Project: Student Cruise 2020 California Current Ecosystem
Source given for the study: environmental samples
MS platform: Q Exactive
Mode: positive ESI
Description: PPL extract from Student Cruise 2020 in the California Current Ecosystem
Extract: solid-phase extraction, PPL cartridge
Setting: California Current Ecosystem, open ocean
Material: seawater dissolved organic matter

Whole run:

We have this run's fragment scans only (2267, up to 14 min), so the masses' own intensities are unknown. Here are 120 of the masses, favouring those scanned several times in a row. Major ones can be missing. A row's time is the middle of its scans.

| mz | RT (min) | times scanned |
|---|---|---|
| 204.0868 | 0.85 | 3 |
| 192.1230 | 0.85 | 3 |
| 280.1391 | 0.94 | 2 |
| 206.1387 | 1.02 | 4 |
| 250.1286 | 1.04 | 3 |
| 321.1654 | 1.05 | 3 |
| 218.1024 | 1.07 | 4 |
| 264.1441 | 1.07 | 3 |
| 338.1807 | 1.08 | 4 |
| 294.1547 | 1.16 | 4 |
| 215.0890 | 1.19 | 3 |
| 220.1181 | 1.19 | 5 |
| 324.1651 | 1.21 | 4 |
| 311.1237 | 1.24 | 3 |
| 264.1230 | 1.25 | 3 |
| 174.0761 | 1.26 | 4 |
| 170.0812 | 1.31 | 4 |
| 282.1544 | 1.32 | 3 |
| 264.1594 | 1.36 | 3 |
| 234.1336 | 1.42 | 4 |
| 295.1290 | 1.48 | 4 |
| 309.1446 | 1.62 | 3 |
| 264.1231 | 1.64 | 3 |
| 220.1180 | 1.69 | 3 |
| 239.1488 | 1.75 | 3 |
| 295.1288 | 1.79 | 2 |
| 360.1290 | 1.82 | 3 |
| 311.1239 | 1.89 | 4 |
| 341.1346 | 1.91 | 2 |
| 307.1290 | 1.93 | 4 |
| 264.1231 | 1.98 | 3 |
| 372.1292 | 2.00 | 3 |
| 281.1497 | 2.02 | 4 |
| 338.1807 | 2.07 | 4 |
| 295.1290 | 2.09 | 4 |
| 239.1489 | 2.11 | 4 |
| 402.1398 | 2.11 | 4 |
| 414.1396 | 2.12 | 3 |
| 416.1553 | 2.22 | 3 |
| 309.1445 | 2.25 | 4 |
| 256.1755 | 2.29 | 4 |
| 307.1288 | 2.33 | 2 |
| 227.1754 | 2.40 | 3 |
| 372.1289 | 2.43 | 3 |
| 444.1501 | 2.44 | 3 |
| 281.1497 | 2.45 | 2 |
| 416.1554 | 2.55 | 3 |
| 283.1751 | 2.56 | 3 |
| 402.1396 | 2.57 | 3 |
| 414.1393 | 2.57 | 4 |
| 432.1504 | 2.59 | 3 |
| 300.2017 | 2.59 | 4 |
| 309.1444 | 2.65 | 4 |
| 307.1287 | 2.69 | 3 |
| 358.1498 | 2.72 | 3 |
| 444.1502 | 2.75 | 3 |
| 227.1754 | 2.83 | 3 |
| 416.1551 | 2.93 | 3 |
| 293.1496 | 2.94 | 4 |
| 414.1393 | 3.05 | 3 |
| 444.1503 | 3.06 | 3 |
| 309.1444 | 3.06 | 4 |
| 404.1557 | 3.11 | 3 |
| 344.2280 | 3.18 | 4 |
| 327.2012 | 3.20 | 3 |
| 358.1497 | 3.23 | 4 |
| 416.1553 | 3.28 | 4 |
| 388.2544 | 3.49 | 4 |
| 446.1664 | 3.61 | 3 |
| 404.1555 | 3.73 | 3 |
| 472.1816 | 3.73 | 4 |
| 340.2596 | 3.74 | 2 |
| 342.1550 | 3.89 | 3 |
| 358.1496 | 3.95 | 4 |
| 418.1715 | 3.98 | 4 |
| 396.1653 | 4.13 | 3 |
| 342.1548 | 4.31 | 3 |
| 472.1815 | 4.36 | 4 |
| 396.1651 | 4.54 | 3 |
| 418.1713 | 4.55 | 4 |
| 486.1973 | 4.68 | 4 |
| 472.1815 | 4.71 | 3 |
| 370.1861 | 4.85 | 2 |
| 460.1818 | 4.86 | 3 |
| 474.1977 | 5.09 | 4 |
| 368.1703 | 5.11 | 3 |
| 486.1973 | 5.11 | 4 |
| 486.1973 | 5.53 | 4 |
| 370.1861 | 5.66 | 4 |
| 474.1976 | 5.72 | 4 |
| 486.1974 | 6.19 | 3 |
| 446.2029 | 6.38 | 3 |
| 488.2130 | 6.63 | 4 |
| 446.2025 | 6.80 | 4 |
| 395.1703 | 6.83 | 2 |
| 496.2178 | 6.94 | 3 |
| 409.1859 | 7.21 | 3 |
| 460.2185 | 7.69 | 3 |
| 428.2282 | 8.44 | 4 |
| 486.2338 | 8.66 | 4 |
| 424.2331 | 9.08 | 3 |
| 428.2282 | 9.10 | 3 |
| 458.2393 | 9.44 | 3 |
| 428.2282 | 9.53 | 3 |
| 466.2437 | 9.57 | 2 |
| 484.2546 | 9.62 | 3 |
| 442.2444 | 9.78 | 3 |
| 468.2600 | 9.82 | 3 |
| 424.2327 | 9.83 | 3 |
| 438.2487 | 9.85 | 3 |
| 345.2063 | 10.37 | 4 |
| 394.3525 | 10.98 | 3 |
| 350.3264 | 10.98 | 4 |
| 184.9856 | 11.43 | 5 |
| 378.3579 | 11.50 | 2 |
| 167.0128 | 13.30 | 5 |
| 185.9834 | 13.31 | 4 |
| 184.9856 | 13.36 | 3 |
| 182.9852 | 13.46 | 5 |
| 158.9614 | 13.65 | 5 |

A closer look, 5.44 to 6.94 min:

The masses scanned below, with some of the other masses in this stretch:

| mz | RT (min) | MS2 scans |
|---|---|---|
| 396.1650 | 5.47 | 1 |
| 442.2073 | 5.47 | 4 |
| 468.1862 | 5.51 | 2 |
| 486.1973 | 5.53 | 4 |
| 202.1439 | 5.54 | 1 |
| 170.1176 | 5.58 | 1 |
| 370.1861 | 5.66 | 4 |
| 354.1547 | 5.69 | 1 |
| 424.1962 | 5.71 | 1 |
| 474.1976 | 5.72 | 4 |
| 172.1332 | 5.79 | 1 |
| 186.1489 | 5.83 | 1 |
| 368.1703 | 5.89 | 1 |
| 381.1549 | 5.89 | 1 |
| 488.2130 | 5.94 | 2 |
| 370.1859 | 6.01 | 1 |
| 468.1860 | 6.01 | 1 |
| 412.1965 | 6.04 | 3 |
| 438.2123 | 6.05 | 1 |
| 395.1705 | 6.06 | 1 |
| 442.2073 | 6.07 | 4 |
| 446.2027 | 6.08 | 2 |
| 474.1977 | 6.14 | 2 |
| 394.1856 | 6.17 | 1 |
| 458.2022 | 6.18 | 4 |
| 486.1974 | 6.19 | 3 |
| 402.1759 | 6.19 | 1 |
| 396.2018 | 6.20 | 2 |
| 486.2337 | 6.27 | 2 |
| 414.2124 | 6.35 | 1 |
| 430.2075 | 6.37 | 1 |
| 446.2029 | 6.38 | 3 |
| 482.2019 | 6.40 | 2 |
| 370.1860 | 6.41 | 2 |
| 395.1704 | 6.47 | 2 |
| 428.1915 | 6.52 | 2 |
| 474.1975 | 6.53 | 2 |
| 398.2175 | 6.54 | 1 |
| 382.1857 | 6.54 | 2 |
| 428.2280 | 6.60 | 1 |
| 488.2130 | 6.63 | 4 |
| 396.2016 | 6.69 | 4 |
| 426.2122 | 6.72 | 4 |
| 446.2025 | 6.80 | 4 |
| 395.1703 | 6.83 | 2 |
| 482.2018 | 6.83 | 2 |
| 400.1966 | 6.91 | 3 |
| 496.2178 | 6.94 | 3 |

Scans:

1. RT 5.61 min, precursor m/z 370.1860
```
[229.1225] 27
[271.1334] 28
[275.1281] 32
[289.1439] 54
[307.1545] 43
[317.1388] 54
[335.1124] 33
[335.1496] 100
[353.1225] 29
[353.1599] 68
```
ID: Ion C18H28NO7+, likely [M+NH4]+ of C18H24O7; structure open.
Peaks: 229.1225 = C15H17O2+ | 271.1334 = C17H19O3+ | 275.1281 = C16H19O4+ | 289.1439 = C17H21O4+ | 307.1545 = C17H23O5+ | 317.1388 = C18H21O5+ | 335.1496 = C18H23O6+ | 353.1599 = C18H25O7+

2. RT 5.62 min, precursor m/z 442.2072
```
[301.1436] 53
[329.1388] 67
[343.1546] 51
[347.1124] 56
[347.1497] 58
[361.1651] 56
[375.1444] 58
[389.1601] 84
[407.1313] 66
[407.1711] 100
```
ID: Ion C21H32NO9+, likely [M+NH4]+ of C21H28O9; structure open.
Peaks: 301.1436 = C18H21O4+ | 329.1388 = C19H21O5+ | 343.1546 = C20H23O5+ | 347.1497 = C19H23O6+ | 361.1651 = C20H25O6+ | 375.1444 = C20H23O7+ | 389.1601 = C21H25O7+ | 407.1711 = C21H27O8+

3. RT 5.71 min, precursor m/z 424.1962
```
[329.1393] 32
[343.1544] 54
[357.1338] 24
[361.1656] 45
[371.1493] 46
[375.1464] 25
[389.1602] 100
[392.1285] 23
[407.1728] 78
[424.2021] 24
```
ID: Ion C21H30NO8+, likely [M+NH4]+ of C21H26O8; structure open.
Peaks: 329.1393 = C19H21O5+ | 343.1544 = C20H23O5+ | 357.1338 = C20H21O6+ | 361.1656 = C20H25O6+ | 371.1493 = C21H23O6+ | 375.1464 = C20H23O7+ | 389.1602 = C21H25O7+ | 407.1728 = C21H27O8+ | 424.2021 = C21H30NO8+ (precursor)

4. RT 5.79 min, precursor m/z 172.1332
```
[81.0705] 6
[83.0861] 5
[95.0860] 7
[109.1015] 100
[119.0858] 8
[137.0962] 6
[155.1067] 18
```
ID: Ion C9H18NO2+, likely [M+NH4]+ of C9H14O2; structure open.
Peaks: 81.0705 = C6H9+ | 83.0861 = C6H11+ | 95.0860 = C7H11+ | 109.1015 = C8H13+ | 119.0858 = C9H11+ | 137.0962 = C9H13O+ | 155.1067 = C9H15O2+

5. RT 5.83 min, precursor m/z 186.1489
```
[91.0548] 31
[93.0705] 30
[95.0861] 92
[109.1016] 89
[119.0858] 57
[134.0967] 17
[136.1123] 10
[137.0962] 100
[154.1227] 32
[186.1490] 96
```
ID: The ion is C10H20NO2+.
Peaks: 91.0548 = C7H7+ | 93.0705 = C7H9+ | 95.0861 = C7H11+ | 109.1016 = C8H13+ | 119.0858 = C9H11+ | 134.0967 = C9H12N+ | 136.1123 = C9H14N+ | 137.0962 = C9H13O+ | 154.1227 = C9H16NO+ | 186.1490 = C10H20NO2+ (precursor)

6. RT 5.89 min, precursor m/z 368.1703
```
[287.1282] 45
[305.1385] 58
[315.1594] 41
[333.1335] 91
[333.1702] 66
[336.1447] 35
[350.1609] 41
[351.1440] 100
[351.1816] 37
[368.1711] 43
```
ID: The ion is C18H26NO7+.
Peaks: 287.1282 = C17H19O4+ | 305.1385 = C17H21O5+ | 333.1335 = C18H21O6+ | 336.1447 = C17H22NO6+ | 350.1609 = C18H24NO6+ | 351.1440 = C18H23O7+ | 368.1711 = C18H26NO7+ (precursor)

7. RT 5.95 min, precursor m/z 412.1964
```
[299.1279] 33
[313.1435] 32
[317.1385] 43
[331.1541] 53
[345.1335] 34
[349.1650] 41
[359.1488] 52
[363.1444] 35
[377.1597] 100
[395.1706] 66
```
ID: Ion C20H30NO8+, likely [M+NH4]+ of C20H26O8; structure open.
Peaks: 299.1279 = C18H19O4+ | 317.1385 = C18H21O5+ | 331.1541 = C19H23O5+ | 345.1335 = C19H21O6+ | 349.1650 = C19H25O6+ | 363.1444 = C19H23O7+ | 377.1597 = C20H25O7+ | 395.1706 = C20H27O8+

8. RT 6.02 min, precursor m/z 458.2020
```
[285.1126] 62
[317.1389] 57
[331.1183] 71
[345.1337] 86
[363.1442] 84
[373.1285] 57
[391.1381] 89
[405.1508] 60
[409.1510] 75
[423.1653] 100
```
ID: Ion C21H32NO10+, likely [M+NH4]+ of C21H28O10; structure open.
Peaks: 317.1389 = C18H21O5+ | 331.1183 = C18H19O6+ | 345.1337 = C19H21O6+ | 363.1442 = C19H23O7+ | 373.1285 = C20H21O7+ | 409.1510 = C20H25O9+ | 423.1653 = C21H27O9+

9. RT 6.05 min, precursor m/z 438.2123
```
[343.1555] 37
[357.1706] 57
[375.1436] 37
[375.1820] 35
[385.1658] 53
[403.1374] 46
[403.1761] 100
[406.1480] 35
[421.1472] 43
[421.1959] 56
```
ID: Ion C22H32NO8+, likely [M+NH4]+ of C22H28O8; structure open.
Peaks: 343.1555 = C20H23O5+ | 357.1706 = C21H25O5+ | 375.1820 = C21H27O6+ | 385.1658 = C22H25O6+ | 403.1761 = C22H27O7+

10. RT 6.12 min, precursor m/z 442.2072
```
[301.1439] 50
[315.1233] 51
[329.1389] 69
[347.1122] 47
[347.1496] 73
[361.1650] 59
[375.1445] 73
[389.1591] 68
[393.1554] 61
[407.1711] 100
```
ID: Ion C21H32NO9+, likely [M+NH4]+ of C21H28O9; structure open.
Peaks: 301.1439 = C18H21O4+ | 315.1233 = C18H19O5+ | 329.1389 = C19H21O5+ | 347.1496 = C19H23O6+ | 361.1650 = C20H25O6+ | 375.1445 = C20H23O7+ | 393.1554 = C20H25O8+ | 407.1711 = C21H27O8+

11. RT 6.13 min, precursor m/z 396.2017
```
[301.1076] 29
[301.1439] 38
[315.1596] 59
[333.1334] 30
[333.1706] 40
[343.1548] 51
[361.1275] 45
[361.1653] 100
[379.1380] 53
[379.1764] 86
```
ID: Ion C20H30NO7+, likely [M+NH4]+ of C20H26O7; structure open.
Peaks: 301.1076 = C17H17O5+ | 301.1439 = C18H21O4+ | 315.1596 = C19H23O4+ | 333.1706 = C19H25O5+ | 343.1548 = C20H23O5+ | 361.1653 = C20H25O6+ | 379.1764 = C20H27O7+

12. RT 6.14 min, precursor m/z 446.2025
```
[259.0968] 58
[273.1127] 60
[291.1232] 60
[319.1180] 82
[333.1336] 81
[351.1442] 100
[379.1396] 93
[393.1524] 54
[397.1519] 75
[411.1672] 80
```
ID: Ion C20H32NO10+, likely [M+NH4]+ of C20H28O10; structure open.
Peaks: 319.1180 = C17H19O6+ | 333.1336 = C18H21O6+ | 351.1442 = C18H23O7+ | 379.1396 = C19H23O8+ | 397.1519 = C19H25O9+ | 411.1672 = C20H27O9+

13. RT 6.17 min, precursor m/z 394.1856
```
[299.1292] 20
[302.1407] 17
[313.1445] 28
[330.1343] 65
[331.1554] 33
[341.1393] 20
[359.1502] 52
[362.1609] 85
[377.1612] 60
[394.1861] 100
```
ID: The ion is C20H28NO7+.
Peaks: 299.1292 = C18H19O4+ | 302.1407 = C17H20NO4+ | 313.1445 = C19H21O4+ | 330.1343 = C18H20NO5+ | 331.1554 = C19H23O5+ | 341.1393 = C20H21O5+ | 359.1502 = C20H23O6+ | 362.1609 = C19H24NO6+ | 377.1612 = C20H25O7+ | 394.1861 = C20H28NO7+ (precursor)

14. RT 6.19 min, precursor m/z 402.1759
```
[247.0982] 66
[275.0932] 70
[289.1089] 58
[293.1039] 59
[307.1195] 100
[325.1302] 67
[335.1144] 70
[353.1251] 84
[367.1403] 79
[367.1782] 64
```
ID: Ion C18H28NO9+, likely [M+NH4]+ of C18H24O9; structure open.
Peaks: 275.0932 = C15H15O5+ | 289.1089 = C16H17O5+ | 293.1039 = C15H17O6+ | 307.1195 = C16H19O6+ | 325.1302 = C16H21O7+ | 335.1144 = C17H19O7+ | 353.1251 = C17H21O8+ | 367.1403 = C18H23O8+

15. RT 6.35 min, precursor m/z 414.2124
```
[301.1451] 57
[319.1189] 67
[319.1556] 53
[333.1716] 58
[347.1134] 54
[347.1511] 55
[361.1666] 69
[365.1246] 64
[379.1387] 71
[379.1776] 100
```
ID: The ion is C20H32NO8+.
Peaks: 301.1451 = C18H21O4+ | 319.1189 = C17H19O6+ | 319.1556 = C18H23O5+ | 333.1716 = C19H25O5+ | 347.1511 = C19H23O6+ | 361.1666 = C20H25O6+ | 379.1776 = C20H27O7+

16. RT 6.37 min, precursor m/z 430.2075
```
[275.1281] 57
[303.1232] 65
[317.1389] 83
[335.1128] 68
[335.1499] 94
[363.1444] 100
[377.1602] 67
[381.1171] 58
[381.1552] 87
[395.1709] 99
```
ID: Ion C20H32NO9+, likely [M+NH4]+ of C20H28O9; structure open.
Peaks: 303.1232 = C17H19O5+ | 317.1389 = C18H21O5+ | 335.1128 = C17H19O7+ | 335.1499 = C18H23O6+ | 363.1444 = C19H23O7+ | 377.1602 = C20H25O7+ | 381.1552 = C19H25O8+ | 395.1709 = C20H27O8+

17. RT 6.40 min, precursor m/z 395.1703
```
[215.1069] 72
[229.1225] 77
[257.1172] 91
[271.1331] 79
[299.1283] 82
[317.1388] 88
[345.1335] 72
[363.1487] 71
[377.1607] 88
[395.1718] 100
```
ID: Ion C20H27O8+, likely [M+H]+ of C20H26O8; structure open.
Peaks: 215.1069 = C14H15O2+ | 229.1225 = C15H17O2+ | 257.1172 = C16H17O3+ | 271.1331 = C17H19O3+ | 299.1283 = C18H19O4+ | 317.1388 = C18H21O5+ | 345.1335 = C19H21O6+ | 377.1607 = C20H25O7+ | 395.1718 = C20H27O8+ (precursor)

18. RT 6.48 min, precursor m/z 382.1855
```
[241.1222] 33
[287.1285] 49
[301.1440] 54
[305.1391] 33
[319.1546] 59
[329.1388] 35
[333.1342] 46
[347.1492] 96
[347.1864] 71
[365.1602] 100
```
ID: The ion is C19H28NO7+.
Peaks: 241.1222 = C16H17O2+ | 287.1285 = C17H19O4+ | 301.1440 = C18H21O4+ | 305.1391 = C17H21O5+ | 319.1546 = C18H23O5+ | 329.1388 = C19H21O5+ | 333.1342 = C18H21O6+ | 347.1492 = C19H23O6+ | 365.1602 = C19H25O7+

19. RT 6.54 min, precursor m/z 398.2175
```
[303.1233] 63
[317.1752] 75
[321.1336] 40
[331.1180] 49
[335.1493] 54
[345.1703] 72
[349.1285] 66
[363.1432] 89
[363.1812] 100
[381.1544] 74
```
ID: Ion C20H32NO7+, likely [M+NH4]+ of C20H28O7; structure open.
Peaks: 303.1233 = C17H19O5+ | 317.1752 = C19H25O4+ | 321.1336 = C17H21O6+ | 335.1493 = C18H23O6+ | 345.1703 = C20H25O5+ | 363.1812 = C20H27O6+

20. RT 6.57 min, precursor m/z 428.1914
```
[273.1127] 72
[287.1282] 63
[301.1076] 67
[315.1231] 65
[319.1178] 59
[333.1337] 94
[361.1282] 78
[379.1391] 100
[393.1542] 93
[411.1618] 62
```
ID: Ion C20H30NO9+, likely [M+NH4]+ of C20H26O9; structure open.
Peaks: 287.1282 = C17H19O4+ | 301.1076 = C17H17O5+ | 315.1231 = C18H19O5+ | 319.1178 = C17H19O6+ | 333.1337 = C18H21O6+ | 379.1391 = C19H23O8+

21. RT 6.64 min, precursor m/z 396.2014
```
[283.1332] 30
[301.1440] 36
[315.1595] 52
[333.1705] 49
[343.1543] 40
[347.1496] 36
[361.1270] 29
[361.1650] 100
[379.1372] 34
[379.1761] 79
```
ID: Ion C20H30NO7+, likely [M+NH4]+ of C20H26O7; structure open.
Peaks: 283.1332 = C18H19O3+ | 301.1440 = C18H21O4+ | 315.1595 = C19H23O4+ | 333.1705 = C19H25O5+ | 343.1543 = C20H23O5+ | 347.1496 = C19H23O6+ | 361.1650 = C20H25O6+ | 379.1761 = C20H27O7+

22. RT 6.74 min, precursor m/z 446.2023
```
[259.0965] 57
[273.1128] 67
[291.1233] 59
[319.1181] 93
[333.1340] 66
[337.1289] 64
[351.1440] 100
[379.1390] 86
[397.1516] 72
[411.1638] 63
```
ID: Ion C20H32NO10+, likely [M+NH4]+ of C20H28O10; structure open.
Peaks: 319.1181 = C17H19O6+ | 333.1340 = C18H21O6+ | 337.1289 = C17H21O7+ | 351.1440 = C18H23O7+ | 379.1390 = C19H23O8+ | 397.1516 = C19H25O9+

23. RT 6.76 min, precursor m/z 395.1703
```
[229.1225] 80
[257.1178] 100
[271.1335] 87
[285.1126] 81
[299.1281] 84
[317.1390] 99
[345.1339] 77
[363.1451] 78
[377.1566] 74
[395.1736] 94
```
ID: The ion is C20H27O8+.
Peaks: 229.1225 = C15H17O2+ | 257.1178 = C16H17O3+ | 271.1335 = C17H19O3+ | 285.1126 = C17H17O4+ | 299.1281 = C18H19O4+ | 317.1390 = C18H21O5+ | 345.1339 = C19H21O6+ | 363.1451 = C19H23O7+ | 395.1736 = C20H27O8+ (precursor)

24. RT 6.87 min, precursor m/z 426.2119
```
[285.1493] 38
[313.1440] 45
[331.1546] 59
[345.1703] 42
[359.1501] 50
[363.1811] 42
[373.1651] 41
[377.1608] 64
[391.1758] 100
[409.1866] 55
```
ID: Ion C21H32NO8+, likely [M+NH4]+ of C21H28O8; structure open.
Peaks: 285.1493 = C18H21O3+ | 313.1440 = C19H21O4+ | 331.1546 = C19H23O5+ | 345.1703 = C20H25O5+ | 359.1501 = C20H23O6+ | 363.1811 = C20H27O6+ | 373.1651 = C21H25O6+ | 377.1608 = C20H25O7+ | 391.1758 = C21H27O7+ | 409.1866 = C21H29O8+

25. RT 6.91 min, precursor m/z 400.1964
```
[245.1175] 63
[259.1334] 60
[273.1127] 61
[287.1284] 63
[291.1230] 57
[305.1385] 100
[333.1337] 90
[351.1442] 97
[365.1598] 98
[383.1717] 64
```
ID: Ion C19H30NO8+, likely [M+NH4]+ of C19H26O8; structure open.
Peaks: 259.1334 = C16H19O3+ | 273.1127 = C16H17O4+ | 287.1284 = C17H19O4+ | 291.1230 = C16H19O5+ | 305.1385 = C17H21O5+ | 333.1337 = C18H21O6+ | 351.1442 = C18H23O7+ | 365.1598 = C19H25O7+ | 383.1717 = C19H27O8+

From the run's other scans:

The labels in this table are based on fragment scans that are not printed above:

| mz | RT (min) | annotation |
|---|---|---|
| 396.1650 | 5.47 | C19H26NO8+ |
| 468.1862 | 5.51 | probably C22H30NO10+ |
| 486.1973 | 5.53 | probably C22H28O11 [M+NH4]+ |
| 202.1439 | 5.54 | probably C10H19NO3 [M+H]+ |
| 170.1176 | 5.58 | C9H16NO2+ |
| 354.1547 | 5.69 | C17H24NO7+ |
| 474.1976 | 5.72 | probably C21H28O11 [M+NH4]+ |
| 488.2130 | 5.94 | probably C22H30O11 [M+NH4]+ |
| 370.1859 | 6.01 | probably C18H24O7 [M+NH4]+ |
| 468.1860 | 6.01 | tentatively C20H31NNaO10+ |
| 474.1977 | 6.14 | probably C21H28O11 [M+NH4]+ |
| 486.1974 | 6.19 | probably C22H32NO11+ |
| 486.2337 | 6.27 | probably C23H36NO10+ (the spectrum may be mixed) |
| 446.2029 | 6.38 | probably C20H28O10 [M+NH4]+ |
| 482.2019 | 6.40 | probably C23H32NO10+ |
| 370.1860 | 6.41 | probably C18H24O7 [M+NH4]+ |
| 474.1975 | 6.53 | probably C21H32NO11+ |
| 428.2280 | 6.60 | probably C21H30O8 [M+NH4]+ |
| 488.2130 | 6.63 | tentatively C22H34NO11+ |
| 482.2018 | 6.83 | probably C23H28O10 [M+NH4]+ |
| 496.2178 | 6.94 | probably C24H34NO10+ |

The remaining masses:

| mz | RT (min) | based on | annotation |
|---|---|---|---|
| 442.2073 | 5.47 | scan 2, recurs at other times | probably C21H28O9 [M+NH4]+ (perhaps background, or a peak's tail) |
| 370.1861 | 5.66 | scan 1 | probably C18H24O7 [M+NH4]+ |
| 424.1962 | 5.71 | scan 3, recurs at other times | probably C21H26O8 [M+NH4]+ (perhaps background, or a peak's tail) |
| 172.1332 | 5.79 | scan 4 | probably C9H14O2 [M+NH4]+ |
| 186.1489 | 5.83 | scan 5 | C10H20NO2+ |
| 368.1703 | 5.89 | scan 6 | C18H26NO7+ |
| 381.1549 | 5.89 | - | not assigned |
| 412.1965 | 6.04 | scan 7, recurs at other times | probably C20H26O8 [M+NH4]+ (perhaps background, or a peak's tail) |
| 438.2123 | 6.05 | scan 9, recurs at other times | probably C22H28O8 [M+NH4]+ (perhaps background, or a peak's tail) |
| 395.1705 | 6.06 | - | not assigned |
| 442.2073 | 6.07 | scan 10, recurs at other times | probably C21H28O9 [M+NH4]+ (perhaps background, or a peak's tail) |
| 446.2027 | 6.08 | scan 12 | probably C20H28O10 [M+NH4]+ |
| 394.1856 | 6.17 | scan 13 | C20H28NO7+ |
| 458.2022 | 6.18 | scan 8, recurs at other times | probably C21H28O10 [M+NH4]+ (perhaps background, or a peak's tail) |
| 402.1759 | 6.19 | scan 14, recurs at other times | probably C18H24O9 [M+NH4]+ (perhaps background, or a peak's tail) |
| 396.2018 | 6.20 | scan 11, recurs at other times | probably C20H26O7 [M+NH4]+ (perhaps background, or a peak's tail) |
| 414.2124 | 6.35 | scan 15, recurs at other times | C20H32NO8+ (perhaps background, or a peak's tail) |
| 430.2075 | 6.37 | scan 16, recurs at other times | probably C20H28O9 [M+NH4]+ (perhaps background, or a peak's tail) |
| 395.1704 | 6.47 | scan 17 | probably C20H26O8 [M+H]+ |
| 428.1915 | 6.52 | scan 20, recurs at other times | probably C20H26O9 [M+NH4]+ (perhaps background, or a peak's tail) |
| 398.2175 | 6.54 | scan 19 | probably C20H28O7 [M+NH4]+ |
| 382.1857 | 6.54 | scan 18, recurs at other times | C19H28NO7+ (perhaps background, or a peak's tail) |
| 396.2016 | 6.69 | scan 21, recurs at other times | probably C20H26O7 [M+NH4]+ (perhaps background, or a peak's tail) |
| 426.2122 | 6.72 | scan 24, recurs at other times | probably C21H28O8 [M+NH4]+ (perhaps background, or a peak's tail) |
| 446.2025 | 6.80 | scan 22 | probably C20H28O10 [M+NH4]+ |
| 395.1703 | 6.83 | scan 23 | C20H27O8+ |
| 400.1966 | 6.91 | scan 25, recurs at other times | probably C19H26O8 [M+NH4]+ (perhaps background, or a peak's tail) |